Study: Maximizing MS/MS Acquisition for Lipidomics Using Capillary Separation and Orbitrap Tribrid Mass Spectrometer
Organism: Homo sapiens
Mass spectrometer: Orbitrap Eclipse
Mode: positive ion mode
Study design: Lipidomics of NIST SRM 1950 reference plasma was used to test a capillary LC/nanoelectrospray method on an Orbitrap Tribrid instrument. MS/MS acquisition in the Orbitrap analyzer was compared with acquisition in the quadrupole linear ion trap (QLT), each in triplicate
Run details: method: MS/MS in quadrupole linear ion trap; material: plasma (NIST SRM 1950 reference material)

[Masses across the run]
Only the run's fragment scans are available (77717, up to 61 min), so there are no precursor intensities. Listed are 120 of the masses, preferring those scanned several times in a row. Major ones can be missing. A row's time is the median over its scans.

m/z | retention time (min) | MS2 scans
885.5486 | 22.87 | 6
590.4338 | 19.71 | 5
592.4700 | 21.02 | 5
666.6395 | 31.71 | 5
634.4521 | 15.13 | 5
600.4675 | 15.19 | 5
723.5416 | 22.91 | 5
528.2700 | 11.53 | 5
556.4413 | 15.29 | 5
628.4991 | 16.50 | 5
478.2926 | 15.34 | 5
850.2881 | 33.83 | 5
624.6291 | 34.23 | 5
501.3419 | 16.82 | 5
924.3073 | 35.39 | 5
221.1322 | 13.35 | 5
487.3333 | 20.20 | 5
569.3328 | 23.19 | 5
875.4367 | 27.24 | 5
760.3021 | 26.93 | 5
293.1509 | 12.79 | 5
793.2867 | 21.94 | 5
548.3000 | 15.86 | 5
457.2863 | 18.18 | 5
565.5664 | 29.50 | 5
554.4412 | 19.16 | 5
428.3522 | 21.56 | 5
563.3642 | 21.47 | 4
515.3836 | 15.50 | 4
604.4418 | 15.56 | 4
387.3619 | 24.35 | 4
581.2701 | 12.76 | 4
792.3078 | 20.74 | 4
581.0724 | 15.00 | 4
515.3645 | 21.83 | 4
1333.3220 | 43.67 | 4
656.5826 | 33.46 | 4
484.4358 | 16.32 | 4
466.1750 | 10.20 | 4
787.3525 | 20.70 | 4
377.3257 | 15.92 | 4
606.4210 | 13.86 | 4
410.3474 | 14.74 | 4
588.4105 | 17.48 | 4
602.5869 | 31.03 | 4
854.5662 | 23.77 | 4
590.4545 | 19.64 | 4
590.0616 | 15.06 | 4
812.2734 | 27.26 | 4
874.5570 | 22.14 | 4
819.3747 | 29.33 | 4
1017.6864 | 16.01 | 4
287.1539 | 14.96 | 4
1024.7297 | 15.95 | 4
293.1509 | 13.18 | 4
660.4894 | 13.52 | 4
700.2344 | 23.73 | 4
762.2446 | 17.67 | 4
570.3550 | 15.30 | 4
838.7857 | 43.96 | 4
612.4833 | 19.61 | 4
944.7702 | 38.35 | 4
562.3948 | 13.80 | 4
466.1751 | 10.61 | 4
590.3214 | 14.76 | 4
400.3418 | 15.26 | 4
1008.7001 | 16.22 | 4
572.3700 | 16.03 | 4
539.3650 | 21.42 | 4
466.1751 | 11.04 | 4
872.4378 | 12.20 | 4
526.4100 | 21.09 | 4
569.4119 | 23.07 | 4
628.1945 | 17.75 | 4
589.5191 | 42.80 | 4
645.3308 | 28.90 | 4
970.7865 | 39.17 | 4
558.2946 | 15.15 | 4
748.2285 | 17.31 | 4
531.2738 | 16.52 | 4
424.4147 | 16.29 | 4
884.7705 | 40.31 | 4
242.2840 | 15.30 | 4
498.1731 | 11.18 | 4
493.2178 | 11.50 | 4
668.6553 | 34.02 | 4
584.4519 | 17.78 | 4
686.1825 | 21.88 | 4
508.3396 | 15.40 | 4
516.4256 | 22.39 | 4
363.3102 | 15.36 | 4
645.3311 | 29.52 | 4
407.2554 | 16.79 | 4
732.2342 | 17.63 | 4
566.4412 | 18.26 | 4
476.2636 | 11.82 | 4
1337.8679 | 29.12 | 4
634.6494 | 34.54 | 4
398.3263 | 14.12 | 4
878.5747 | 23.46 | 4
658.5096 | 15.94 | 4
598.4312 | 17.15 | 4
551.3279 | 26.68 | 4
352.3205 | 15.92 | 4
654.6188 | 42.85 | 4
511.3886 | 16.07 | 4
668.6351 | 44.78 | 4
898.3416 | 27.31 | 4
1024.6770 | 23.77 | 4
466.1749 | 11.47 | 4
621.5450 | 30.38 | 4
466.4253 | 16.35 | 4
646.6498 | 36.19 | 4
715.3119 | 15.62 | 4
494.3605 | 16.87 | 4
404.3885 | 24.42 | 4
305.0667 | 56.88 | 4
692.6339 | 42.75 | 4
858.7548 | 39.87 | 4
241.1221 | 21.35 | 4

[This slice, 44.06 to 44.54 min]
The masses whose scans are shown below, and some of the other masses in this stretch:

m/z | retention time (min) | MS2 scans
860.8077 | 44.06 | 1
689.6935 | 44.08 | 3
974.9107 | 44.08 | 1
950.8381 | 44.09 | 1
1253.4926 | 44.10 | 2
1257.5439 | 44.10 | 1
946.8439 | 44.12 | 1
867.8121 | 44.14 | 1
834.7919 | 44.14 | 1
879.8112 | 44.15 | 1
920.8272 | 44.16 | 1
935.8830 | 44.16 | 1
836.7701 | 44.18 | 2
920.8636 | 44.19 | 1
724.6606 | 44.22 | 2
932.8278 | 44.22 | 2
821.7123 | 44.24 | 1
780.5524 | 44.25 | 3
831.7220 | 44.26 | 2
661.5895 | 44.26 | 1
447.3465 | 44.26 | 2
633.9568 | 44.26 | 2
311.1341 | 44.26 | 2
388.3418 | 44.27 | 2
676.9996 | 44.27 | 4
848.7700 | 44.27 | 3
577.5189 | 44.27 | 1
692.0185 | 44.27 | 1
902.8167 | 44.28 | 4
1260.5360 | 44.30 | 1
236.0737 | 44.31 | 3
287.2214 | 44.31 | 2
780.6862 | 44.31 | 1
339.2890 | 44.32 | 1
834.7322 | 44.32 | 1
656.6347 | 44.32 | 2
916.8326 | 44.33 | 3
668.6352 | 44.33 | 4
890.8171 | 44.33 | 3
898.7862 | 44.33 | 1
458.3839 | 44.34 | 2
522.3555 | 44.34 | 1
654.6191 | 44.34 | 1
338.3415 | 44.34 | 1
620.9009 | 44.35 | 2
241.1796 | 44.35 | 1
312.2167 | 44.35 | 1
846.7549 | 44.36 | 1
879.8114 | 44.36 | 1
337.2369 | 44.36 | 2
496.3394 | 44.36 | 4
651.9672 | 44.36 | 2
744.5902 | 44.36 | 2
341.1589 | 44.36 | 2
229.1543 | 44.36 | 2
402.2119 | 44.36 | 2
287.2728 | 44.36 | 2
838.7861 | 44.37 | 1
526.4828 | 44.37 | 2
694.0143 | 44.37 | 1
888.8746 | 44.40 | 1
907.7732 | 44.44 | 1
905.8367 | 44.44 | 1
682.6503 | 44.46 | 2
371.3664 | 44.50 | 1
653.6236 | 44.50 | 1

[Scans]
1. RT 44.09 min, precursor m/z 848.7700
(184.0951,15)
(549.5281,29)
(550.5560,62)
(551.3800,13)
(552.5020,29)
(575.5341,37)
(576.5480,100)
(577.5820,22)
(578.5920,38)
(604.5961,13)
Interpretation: Best ion formula, uncertain: C53H102NO6+.

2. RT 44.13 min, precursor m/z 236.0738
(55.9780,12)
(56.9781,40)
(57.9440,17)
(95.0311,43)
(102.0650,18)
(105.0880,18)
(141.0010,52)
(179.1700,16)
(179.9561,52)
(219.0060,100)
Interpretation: Best ion formula, uncertain: C12H14NO2S+. A better scan would help confirm this. Some main peaks are unassigned, so the spectrum may be mixed.

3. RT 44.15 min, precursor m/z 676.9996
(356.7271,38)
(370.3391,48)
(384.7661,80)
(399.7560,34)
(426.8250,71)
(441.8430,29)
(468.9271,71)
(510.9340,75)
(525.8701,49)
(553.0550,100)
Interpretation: Reads as inorganic or metal-containing ion.

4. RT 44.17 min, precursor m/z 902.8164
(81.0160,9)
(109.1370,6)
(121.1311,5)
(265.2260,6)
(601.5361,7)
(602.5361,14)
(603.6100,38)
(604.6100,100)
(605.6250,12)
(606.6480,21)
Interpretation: Best ion formula, uncertain: C57H108NO6+.

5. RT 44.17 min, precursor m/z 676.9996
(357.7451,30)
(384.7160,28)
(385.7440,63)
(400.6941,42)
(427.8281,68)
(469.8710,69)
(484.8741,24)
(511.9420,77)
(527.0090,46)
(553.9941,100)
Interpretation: Reads as inorganic or metal-containing ion.

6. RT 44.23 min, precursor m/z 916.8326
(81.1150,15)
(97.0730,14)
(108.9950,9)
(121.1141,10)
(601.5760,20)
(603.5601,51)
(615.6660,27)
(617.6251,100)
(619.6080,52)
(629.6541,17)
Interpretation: Best ion formula, uncertain: C58H110NO6+.

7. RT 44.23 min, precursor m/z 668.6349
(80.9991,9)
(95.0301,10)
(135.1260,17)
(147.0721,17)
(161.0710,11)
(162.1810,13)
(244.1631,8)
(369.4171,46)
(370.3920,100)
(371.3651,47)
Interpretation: Best ion formula, uncertain: C45H82NO2+. A better scan would help confirm this. Some main peaks are unassigned, so the spectrum may be mixed.

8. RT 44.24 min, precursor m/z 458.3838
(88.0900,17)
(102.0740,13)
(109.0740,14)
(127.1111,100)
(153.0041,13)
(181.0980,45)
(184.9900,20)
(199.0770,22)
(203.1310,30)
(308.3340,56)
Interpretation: Best ion formula, uncertain: C26H52NO5+.

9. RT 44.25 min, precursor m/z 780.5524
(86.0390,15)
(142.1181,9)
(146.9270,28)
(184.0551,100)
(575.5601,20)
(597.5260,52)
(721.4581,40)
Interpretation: Best ion formula, uncertain: C44H79NO8P+. A better scan would help confirm this. Some main peaks are unassigned, so the spectrum may be mixed.

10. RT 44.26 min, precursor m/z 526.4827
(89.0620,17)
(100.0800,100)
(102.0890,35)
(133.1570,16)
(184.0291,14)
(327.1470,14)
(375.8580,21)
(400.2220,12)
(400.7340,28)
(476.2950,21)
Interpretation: Best ion formula, uncertain: C32H64NO4+. Some main peaks are unassigned, so the spectrum may be mixed.

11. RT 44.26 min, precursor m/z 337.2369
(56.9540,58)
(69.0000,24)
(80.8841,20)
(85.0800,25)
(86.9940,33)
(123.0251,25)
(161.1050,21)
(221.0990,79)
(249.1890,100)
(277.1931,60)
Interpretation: Best ion formula, uncertain: C20H33O4+. A better scan would help confirm this. Some main peaks are unassigned, so the spectrum may be mixed.

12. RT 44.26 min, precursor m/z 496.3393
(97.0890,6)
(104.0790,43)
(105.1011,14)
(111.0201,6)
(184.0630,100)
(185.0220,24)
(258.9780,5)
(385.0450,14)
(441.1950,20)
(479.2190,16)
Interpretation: Best ion formula, uncertain: C24H51NO7P+. A better scan would help confirm this.

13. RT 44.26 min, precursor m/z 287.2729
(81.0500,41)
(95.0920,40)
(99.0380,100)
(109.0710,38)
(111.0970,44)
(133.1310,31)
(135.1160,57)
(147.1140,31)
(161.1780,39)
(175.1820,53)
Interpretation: No confident match or formula.

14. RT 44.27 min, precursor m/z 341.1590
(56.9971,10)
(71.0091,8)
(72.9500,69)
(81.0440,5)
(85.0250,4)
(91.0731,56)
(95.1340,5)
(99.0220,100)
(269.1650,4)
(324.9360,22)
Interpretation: Unknown.

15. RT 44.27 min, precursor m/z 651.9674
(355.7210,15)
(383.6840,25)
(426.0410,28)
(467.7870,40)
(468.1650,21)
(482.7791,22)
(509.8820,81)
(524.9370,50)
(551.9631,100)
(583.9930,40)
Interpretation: Reads as inorganic or metal-containing ion.

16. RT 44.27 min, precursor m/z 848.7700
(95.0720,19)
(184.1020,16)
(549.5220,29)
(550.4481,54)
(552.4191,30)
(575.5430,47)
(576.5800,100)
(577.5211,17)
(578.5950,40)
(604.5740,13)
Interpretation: Best ion formula, uncertain: C53H102NO6+.

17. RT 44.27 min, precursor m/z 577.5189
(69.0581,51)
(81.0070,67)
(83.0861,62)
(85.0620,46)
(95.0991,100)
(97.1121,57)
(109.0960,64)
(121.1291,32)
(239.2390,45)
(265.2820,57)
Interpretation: Composition C37H69O4+; not identified further. A better scan would help confirm this.

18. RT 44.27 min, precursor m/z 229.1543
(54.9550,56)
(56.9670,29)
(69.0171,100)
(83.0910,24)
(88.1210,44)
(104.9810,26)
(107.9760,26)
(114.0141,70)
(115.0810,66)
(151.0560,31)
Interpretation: Best ion formula, uncertain: C11H21N2O3+. A better scan would help confirm this. Some main peaks are unassigned, so the spectrum may be mixed.

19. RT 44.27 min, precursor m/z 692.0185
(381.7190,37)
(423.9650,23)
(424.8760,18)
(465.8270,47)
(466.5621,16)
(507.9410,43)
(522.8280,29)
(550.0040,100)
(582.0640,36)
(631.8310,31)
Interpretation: Reads as inorganic or metal-containing ion.

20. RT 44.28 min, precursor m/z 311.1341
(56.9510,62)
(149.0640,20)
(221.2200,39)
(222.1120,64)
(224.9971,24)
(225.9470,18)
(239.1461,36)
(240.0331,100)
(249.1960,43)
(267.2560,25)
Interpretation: Reads as siloxane background ion. A better scan would help confirm this.

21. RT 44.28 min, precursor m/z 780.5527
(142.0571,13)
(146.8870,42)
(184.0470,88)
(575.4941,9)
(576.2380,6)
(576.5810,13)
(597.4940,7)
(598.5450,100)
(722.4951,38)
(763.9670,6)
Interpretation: Best ion formula, uncertain: C44H79NO8P+. A better scan would help confirm this.

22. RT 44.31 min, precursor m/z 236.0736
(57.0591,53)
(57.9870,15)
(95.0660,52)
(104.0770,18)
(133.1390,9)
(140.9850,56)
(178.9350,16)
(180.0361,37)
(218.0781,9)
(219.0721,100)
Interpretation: Best ion formula, uncertain: C12H14NO2S+. A better scan would help confirm this.

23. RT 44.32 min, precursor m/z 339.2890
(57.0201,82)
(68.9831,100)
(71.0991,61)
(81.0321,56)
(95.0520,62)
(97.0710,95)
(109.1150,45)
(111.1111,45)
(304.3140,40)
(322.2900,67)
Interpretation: Unknown.

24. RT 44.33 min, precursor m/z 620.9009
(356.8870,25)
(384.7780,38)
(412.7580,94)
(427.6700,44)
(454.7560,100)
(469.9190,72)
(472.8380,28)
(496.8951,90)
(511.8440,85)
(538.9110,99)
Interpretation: Reads as inorganic or metal-containing ion.

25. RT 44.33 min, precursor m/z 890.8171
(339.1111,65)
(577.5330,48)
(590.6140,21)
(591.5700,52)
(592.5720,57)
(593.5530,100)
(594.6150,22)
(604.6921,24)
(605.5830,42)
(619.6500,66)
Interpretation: Best ion formula, uncertain: C56H108NO6+.

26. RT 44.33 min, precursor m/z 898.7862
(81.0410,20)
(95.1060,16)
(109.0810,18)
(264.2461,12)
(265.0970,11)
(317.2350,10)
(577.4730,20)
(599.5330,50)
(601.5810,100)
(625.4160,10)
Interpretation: Best ion formula, uncertain: C57H104NO6+.

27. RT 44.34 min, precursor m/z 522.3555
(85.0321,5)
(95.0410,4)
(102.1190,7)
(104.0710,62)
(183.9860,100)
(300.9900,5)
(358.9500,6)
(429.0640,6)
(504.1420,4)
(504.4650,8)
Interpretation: Best ion formula, uncertain: C26H53NO7P+. A better scan would help confirm this.

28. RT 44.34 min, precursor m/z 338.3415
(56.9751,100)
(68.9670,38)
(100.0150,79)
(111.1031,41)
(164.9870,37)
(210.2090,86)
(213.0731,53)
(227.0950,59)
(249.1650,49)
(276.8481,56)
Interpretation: Not annotated.

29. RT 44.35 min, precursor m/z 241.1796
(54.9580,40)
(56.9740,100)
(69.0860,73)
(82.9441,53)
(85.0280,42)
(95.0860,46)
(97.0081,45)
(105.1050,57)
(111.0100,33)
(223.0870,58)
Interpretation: Not annotated.

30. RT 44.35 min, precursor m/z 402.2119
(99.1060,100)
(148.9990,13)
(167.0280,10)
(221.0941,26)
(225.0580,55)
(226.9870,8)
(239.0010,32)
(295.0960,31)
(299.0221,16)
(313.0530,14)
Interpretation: Reads as siloxane background ion. A better scan would help confirm this.

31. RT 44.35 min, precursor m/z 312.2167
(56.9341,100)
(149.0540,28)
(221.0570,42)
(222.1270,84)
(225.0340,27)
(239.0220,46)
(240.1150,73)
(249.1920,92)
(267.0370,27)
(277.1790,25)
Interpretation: Mass differences fit H2O + NH3 to 277.1790.

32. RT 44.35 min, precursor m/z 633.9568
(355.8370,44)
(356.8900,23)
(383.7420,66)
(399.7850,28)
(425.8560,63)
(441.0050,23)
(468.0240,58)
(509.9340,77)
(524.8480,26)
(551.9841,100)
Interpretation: Reads as inorganic or metal-containing ion.

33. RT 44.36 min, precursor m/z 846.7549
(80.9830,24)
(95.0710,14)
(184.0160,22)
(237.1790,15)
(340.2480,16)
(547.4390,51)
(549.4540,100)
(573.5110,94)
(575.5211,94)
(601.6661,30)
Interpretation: Best ion formula, uncertain: C53H100NO6+.

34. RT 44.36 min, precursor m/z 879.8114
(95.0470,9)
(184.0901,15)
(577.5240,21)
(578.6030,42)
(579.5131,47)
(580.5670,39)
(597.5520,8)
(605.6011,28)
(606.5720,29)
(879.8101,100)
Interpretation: Best ion formula, uncertain: C54H107N2O6+. This ion alone may not settle the call.

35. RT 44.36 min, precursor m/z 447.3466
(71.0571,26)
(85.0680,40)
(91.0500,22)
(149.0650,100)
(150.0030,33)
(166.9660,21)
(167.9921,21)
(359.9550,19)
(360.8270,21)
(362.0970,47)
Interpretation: Best ion formula, uncertain: C28H47O4+. Some main peaks are unassigned, so the spectrum may be mixed.

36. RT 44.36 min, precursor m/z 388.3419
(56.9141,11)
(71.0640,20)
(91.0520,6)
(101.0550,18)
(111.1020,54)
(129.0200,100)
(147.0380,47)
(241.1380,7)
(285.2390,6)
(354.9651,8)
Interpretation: Best ion formula, uncertain: C22H46NO4+. Some main peaks are unassigned, so the spectrum may be mixed.

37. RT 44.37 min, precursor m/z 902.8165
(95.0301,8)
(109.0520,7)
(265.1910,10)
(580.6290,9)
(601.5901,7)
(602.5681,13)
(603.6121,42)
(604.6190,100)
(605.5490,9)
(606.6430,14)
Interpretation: Best ion formula, uncertain: C57H108NO6+.

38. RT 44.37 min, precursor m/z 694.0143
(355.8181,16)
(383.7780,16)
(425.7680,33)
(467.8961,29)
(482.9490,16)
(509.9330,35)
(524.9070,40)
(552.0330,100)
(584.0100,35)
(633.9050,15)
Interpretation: Reads as inorganic or metal-containing ion.

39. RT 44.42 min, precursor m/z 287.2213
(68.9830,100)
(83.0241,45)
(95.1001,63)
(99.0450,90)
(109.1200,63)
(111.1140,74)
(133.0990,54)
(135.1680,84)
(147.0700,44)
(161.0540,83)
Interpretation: No annotation.

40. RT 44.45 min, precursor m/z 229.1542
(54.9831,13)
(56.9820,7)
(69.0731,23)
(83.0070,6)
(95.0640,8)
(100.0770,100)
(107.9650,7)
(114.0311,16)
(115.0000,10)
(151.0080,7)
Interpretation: Best ion formula, uncertain: C11H21N2O3+. A better scan would help confirm this.

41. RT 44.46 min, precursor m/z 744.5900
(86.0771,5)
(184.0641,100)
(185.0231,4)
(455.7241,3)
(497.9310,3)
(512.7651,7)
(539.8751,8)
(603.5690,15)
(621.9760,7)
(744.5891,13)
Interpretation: Best ion formula, uncertain: C42H83NO7P+. Likely class: Glycerophospholipids.
Assigned peaks:
- 603.5690: C40H75O3+
- 744.5891: C42H83NO7P+ (precursor)

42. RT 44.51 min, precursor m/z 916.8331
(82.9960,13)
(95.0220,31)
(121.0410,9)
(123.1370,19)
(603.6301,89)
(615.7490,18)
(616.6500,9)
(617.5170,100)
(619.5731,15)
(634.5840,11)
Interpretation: Best ion formula, uncertain: C58H110NO6+.

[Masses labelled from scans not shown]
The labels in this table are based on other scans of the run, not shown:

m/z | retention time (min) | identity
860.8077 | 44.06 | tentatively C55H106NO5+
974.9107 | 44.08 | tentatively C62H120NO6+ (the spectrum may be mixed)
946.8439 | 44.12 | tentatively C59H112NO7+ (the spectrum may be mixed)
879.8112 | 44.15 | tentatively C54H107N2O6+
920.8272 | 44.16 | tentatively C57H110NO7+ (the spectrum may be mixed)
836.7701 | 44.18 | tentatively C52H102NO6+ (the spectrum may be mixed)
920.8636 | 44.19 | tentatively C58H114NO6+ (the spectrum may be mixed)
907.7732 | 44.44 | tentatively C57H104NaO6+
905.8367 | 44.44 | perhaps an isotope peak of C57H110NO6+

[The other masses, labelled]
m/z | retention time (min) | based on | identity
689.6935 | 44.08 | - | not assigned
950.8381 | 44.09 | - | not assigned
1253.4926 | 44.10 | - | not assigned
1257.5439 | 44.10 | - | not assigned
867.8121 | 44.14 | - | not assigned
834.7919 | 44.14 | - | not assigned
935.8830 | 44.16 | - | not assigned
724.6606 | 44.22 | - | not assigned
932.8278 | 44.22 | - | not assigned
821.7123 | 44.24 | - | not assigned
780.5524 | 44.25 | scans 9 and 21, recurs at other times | tentatively C44H79NO8P+ (the spectrum may be mixed) (perhaps background, or a peak's tail)
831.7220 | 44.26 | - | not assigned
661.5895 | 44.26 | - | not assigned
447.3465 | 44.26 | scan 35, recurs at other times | tentatively C28H47O4+ (the spectrum may be mixed) (perhaps background, or a peak's tail)
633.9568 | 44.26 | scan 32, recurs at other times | probably an inorganic or metal-containing ion (perhaps background, or a peak's tail)
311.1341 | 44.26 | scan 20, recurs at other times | probably a siloxane background ion (perhaps background, or a peak's tail)
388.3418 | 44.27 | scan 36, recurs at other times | tentatively C22H46NO4+ (the spectrum may be mixed) (perhaps background, or a peak's tail)
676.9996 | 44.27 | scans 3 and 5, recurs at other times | probably an inorganic or metal-containing ion (perhaps background, or a peak's tail)
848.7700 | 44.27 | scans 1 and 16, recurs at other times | tentatively C53H102NO6+ (perhaps background, or a peak's tail)
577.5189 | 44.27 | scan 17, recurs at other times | probably C37H69O4+ (perhaps background, or a peak's tail)
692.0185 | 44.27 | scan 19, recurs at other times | probably an inorganic or metal-containing ion (perhaps background, or a peak's tail)
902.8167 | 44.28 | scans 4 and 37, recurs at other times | tentatively C57H108NO6+ (perhaps background, or a peak's tail)
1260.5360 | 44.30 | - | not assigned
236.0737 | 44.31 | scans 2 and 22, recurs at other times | tentatively C12H14NO2S+ (the spectrum may be mixed) (perhaps background, or a peak's tail)
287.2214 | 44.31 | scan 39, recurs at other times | not assigned (perhaps background, or a peak's tail)
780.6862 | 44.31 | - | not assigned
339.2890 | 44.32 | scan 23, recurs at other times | not assigned (perhaps background, or a peak's tail)
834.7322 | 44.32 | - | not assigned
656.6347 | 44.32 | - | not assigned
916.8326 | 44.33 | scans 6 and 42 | tentatively C58H110NO6+
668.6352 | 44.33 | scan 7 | tentatively C45H82NO2+ (the spectrum may be mixed)
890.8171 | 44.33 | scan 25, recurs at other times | tentatively C56H108NO6+ (perhaps background, or a peak's tail)
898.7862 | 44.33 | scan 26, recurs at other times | tentatively C57H104NO6+ (perhaps background, or a peak's tail)
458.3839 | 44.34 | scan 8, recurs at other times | tentatively C26H52NO5+ (perhaps background, or a peak's tail)
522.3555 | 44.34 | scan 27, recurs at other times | tentatively C26H53NO7P+ (perhaps background, or a peak's tail)
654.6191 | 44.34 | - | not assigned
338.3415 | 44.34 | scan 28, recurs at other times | not assigned (perhaps background, or a peak's tail)
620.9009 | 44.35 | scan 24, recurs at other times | probably an inorganic or metal-containing ion (perhaps background, or a peak's tail)
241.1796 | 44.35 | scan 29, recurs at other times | not assigned (perhaps background, or a peak's tail)
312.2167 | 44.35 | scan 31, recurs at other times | not assigned (perhaps background, or a peak's tail)
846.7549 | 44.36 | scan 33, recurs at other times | tentatively C53H100NO6+ (perhaps background, or a peak's tail)
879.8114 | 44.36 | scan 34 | tentatively C54H107N2O6+
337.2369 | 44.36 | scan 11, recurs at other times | tentatively C20H33O4+ (the spectrum may be mixed) (perhaps background, or a peak's tail)
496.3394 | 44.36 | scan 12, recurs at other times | tentatively C24H51NO7P+ (perhaps background, or a peak's tail)
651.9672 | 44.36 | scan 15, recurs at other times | probably an inorganic or metal-containing ion (perhaps background, or a peak's tail)
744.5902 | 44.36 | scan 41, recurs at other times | tentatively C42H83NO7P+ (perhaps background, or a peak's tail)
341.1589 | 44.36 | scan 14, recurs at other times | not assigned (perhaps background, or a peak's tail)
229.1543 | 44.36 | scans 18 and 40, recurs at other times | tentatively C11H21N2O3+ (the spectrum may be mixed) (perhaps background, or a peak's tail)
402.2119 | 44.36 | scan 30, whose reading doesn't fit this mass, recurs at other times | not assigned (perhaps background, or a peak's tail)
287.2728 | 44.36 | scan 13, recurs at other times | not assigned (perhaps background, or a peak's tail)
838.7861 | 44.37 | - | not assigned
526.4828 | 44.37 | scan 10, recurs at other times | tentatively C32H64NO4+ (the spectrum may be mixed) (perhaps background, or a peak's tail)
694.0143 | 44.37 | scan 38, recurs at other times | probably an inorganic or metal-containing ion (perhaps background, or a peak's tail)
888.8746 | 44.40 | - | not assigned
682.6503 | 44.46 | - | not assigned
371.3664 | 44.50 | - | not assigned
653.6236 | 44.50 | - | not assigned